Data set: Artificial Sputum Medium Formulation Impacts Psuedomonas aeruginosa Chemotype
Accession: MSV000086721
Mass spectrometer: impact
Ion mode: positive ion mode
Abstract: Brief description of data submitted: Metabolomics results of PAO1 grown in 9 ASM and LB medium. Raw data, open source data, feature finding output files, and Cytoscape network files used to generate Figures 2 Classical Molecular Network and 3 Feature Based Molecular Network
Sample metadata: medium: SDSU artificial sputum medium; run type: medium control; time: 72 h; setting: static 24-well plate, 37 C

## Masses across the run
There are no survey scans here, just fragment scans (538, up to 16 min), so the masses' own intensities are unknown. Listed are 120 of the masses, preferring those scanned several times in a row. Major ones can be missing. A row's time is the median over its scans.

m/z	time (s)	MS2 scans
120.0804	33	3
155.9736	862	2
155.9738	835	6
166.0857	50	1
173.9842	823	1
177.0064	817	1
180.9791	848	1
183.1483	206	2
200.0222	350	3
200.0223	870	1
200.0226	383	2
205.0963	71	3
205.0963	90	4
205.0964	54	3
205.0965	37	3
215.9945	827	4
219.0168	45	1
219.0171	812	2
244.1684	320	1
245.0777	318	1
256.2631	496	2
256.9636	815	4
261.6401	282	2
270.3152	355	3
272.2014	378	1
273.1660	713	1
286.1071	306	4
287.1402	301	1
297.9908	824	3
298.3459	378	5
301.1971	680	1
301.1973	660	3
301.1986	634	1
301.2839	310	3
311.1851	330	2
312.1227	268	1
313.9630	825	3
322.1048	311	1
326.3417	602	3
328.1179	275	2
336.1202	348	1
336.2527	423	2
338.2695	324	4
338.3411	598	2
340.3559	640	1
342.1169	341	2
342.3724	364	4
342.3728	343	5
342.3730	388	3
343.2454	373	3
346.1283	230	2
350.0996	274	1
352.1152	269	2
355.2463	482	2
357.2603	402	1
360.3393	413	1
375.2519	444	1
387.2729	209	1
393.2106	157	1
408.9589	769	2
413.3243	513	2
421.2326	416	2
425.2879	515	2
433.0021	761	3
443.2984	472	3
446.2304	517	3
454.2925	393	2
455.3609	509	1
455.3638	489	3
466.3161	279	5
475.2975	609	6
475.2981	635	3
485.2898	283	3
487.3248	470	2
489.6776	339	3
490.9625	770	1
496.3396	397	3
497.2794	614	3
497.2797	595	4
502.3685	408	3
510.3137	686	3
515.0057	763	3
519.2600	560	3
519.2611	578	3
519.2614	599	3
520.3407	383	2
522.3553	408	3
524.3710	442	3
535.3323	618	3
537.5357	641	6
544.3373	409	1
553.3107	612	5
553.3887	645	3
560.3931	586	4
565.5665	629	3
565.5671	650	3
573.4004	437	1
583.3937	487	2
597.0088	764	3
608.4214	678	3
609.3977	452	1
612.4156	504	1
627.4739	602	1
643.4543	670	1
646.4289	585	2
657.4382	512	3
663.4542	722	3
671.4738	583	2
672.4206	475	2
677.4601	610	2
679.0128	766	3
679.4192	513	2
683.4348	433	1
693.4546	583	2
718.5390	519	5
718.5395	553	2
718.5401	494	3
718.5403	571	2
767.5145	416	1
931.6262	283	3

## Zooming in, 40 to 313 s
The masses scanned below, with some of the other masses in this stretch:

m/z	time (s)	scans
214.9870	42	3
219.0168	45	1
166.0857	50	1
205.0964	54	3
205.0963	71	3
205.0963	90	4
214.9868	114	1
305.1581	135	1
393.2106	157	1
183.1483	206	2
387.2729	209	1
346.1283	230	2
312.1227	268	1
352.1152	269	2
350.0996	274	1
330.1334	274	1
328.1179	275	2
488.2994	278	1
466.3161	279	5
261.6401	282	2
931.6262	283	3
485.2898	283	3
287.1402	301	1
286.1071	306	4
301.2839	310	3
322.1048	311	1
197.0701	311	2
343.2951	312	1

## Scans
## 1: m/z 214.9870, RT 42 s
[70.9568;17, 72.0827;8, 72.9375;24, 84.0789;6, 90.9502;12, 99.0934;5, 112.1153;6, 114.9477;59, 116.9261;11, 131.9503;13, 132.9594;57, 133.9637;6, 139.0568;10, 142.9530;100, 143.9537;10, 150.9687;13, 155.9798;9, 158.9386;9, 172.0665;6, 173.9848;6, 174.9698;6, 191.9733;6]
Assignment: Likely inorganic or metal-containing ion.

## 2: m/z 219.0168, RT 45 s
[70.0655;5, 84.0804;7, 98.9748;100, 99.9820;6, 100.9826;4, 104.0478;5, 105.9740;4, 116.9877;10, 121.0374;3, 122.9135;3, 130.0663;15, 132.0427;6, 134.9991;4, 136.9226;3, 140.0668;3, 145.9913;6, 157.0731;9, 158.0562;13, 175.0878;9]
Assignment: Likely inorganic or metal-containing ion. This scan alone may not settle the call.

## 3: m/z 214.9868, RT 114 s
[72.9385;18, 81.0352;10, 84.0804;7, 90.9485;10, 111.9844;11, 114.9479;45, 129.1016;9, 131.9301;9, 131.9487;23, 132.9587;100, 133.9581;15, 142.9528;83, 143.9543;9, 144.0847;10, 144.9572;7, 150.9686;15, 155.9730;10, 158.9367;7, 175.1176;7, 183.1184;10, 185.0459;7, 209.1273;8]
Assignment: Likely inorganic or metal-containing ion.

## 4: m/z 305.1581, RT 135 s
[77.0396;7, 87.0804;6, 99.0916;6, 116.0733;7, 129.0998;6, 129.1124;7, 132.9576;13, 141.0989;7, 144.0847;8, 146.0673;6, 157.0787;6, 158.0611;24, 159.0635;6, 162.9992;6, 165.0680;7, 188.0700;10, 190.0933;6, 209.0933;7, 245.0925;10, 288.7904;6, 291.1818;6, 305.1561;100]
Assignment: No formula scored well. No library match.

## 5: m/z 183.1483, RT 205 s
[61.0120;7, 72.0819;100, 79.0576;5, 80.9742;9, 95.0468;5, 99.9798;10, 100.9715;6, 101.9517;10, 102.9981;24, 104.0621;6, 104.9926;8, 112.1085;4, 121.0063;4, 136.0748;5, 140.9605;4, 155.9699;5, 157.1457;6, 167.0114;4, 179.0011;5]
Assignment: Tentative composition C10H19N2O+. This scan alone may not settle the call.
Annotated peaks:
72.0819 C4H10N+

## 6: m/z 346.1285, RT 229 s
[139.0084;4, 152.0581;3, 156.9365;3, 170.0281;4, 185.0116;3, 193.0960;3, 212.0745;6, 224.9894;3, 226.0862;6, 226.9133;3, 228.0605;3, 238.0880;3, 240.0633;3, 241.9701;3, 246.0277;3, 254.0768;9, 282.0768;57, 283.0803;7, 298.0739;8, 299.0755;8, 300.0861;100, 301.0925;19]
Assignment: Ion C18H20NO6+, likely [M+H]+ of C18H19NO6; structure open.
Annotated peaks:
226.0862 C14H12NO2+
282.0768 C16H12NO4+
300.0861 C16H14NO5+

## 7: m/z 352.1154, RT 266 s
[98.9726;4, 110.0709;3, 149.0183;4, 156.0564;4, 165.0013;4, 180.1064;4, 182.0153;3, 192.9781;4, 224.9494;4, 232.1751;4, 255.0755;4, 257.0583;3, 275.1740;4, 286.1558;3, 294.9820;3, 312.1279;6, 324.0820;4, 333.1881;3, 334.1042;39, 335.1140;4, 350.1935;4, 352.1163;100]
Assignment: Tentative composition C20H18NO5+. This scan alone may not settle the call.
Annotated peaks:
334.1042 C20H16NO4+
352.1163 precursor

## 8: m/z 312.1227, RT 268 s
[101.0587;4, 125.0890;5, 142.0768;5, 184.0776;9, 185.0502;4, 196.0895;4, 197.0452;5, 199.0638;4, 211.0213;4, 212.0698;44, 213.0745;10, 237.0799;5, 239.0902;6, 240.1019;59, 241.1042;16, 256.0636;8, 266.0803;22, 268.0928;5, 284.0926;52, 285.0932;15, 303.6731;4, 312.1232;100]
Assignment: Ion C18H18NO4+, likely [M+H]+ of C18H17NO4; structure open.
Structure candidates for C18H17NO4 [M+H]+, most likely first:
CCOC(=O)c1oc2c(c1C)c(=O)n1c3c(cccc23)CCC1 (in silico): 0.10
other: 0.90
Annotated peaks:
101.0587 C5H9O2+
212.0698 C13H10NO2+
240.1019 C15H14NO2+
266.0803 C16H12NO3+
284.0926 C16H14NO4+
312.1232 precursor

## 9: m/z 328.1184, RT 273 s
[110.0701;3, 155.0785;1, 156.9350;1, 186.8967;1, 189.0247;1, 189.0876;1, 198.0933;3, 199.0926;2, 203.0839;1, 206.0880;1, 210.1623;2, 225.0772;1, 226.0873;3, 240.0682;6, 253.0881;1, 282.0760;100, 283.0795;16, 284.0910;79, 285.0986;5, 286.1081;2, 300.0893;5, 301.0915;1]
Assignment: Ion C18H18NO5+, likely [M+H]+ of C18H17NO5; structure open.
Annotated peaks:
282.0760 C16H12NO4+
284.0910 C16H14NO4+

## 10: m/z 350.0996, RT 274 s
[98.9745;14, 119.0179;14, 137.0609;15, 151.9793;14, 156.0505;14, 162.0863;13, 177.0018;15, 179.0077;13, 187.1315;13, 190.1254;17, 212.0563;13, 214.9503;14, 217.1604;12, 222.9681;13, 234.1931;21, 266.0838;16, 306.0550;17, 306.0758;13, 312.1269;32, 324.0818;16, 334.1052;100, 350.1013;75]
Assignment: Elutes with scan 9, and the two masses fit one molecule, C18H17NO5, as [M+H]+ there and [M+Na]+ here. The ion is then C18H17NNaO5+.

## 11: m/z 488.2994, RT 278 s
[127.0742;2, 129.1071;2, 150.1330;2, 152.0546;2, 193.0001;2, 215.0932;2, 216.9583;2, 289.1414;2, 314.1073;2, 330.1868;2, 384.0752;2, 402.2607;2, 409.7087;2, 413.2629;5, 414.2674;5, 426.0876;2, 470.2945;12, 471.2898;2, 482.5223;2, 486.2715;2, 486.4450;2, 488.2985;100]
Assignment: The ion is C26H43NNaO6+. This scan alone may not settle the call.

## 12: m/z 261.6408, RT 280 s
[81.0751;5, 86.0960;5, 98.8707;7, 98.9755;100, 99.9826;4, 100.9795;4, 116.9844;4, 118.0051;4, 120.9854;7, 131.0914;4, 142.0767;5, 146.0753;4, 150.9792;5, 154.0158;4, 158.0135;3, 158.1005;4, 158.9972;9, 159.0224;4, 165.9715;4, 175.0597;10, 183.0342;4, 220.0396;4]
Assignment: Likely inorganic or metal-containing ion. This scan alone may not settle the call.

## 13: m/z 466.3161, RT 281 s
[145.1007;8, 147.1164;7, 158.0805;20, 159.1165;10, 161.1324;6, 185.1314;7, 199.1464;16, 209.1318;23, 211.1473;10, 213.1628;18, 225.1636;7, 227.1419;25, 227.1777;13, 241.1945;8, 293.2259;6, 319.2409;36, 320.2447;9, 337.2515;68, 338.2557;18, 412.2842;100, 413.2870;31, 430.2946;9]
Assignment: [M+H]+ of glycocholic acid (C26H43NO6); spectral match. O=C(O)CNC(=O)CCC(C)C1CCC2C3C(O)CC4CC(O)CCC4(C)C3CC(O)C12C. Compound class: Lipids and lipid-like molecules > Steroids and steroid derivatives.
Annotated peaks:
145.1007 C11H13+
147.1164 C11H15+
158.0805 C7H12NO3+ (piece *C(C)CCC(=O)NCC(=O)O)
159.1165 C12H15+
161.1324 C12H17+
185.1314 C14H17+
199.1464 C15H19+
209.1318 C16H17+
211.1473 C16H19+
213.1628 C16H21+
225.1636 C17H21+
227.1419 C16H19O+
227.1777 C17H23+
241.1945 C18H25+
319.2409 C24H31+
337.2515 C24H33O+
412.2842 C26H38NO3+
430.2946 C26H40NO4+

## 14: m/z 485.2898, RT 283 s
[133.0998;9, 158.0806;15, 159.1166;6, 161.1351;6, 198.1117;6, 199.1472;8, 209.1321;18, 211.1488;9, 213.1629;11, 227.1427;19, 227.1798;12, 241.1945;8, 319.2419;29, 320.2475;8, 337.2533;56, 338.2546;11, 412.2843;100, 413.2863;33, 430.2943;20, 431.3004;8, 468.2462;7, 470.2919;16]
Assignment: Tentative composition C22H46O9P+. This spectrum alone may not be enough to confirm it.

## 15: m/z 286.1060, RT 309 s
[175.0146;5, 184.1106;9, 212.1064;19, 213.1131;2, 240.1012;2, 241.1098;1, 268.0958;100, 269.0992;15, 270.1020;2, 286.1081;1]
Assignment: Likely Coumarin 343, O=C(O)c1cc2cc3c4c(c2oc1=O)CCCN4CCC3 (C16H15NO4, [M+H]+). Class: Coumarins and derivatives.
Structure candidates for C16H15NO4 [M+H]+, most likely first:
Coumarin 343, O=C(O)c1cc2cc3c4c(c2oc1=O)CCCN4CCC3: 0.82
other: 0.18
Annotated peaks:
184.1106 C13H14N+
212.1064 C14H14NO+
268.0958 C16H14NO3+
286.1081 precursor

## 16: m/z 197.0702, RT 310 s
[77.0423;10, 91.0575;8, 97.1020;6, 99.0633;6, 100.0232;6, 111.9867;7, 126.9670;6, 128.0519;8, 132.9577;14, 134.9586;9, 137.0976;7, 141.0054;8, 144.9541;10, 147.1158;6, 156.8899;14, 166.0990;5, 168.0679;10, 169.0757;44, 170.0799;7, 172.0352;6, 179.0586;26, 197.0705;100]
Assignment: Ion C12H9N2O+, likely [M+H]+ of C12H8N2O; structure open.

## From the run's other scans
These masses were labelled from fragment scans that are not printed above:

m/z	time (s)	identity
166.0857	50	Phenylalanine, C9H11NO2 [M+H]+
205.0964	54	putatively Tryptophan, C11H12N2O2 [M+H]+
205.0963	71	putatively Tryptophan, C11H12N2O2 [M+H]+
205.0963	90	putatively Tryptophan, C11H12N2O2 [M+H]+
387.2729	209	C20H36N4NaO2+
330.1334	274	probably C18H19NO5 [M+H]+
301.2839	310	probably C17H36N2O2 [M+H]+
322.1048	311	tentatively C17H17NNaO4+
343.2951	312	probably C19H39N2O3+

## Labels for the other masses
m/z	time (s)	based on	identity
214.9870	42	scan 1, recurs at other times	probably an inorganic or metal-containing ion (perhaps background, or a peak's tail)
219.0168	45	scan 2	probably an inorganic or metal-containing ion
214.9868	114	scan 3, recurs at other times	probably an inorganic or metal-containing ion (perhaps background, or a peak's tail)
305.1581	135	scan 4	not assigned
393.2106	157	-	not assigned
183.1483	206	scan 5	tentatively C10H19N2O+
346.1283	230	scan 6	probably C18H19NO6 [M+H]+
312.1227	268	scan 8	probably C18H17NO4 [M+H]+
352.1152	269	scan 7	tentatively C20H18NO5+
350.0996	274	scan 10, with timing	probably [M+Na]+ of the molecule that gives 328.1179 (C18H17NO5)
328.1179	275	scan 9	probably C18H17NO5 [M+H]+
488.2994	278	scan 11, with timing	probably [M+Na]+ of the molecule that gives 466.3161 (putatively glycocholic acid)
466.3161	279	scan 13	putatively glycocholic acid, C26H43NO6 [M+H]+
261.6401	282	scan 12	probably an inorganic or metal-containing ion
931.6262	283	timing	probably [2M+H]+ of the molecule that gives 466.3161 (putatively glycocholic acid)
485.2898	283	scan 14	tentatively C22H46O9P+
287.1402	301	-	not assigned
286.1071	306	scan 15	likely Coumarin 343, C16H15NO4 [M+H]+, usually a lab contaminant
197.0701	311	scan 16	probably C12H8N2O [M+H]+

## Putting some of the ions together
- At 275 s, 2 masses probably come from one molecule, C18H17NO5: 328.1179 [M+H]+ and 350.0996 [M+Na]+.
- At 279 s, 3 masses probably come from one molecule, putatively glycocholic acid (C26H43NO6): 466.3161 [M+H]+, 488.2994 [M+Na]+ and 931.6262 [2M+H]+.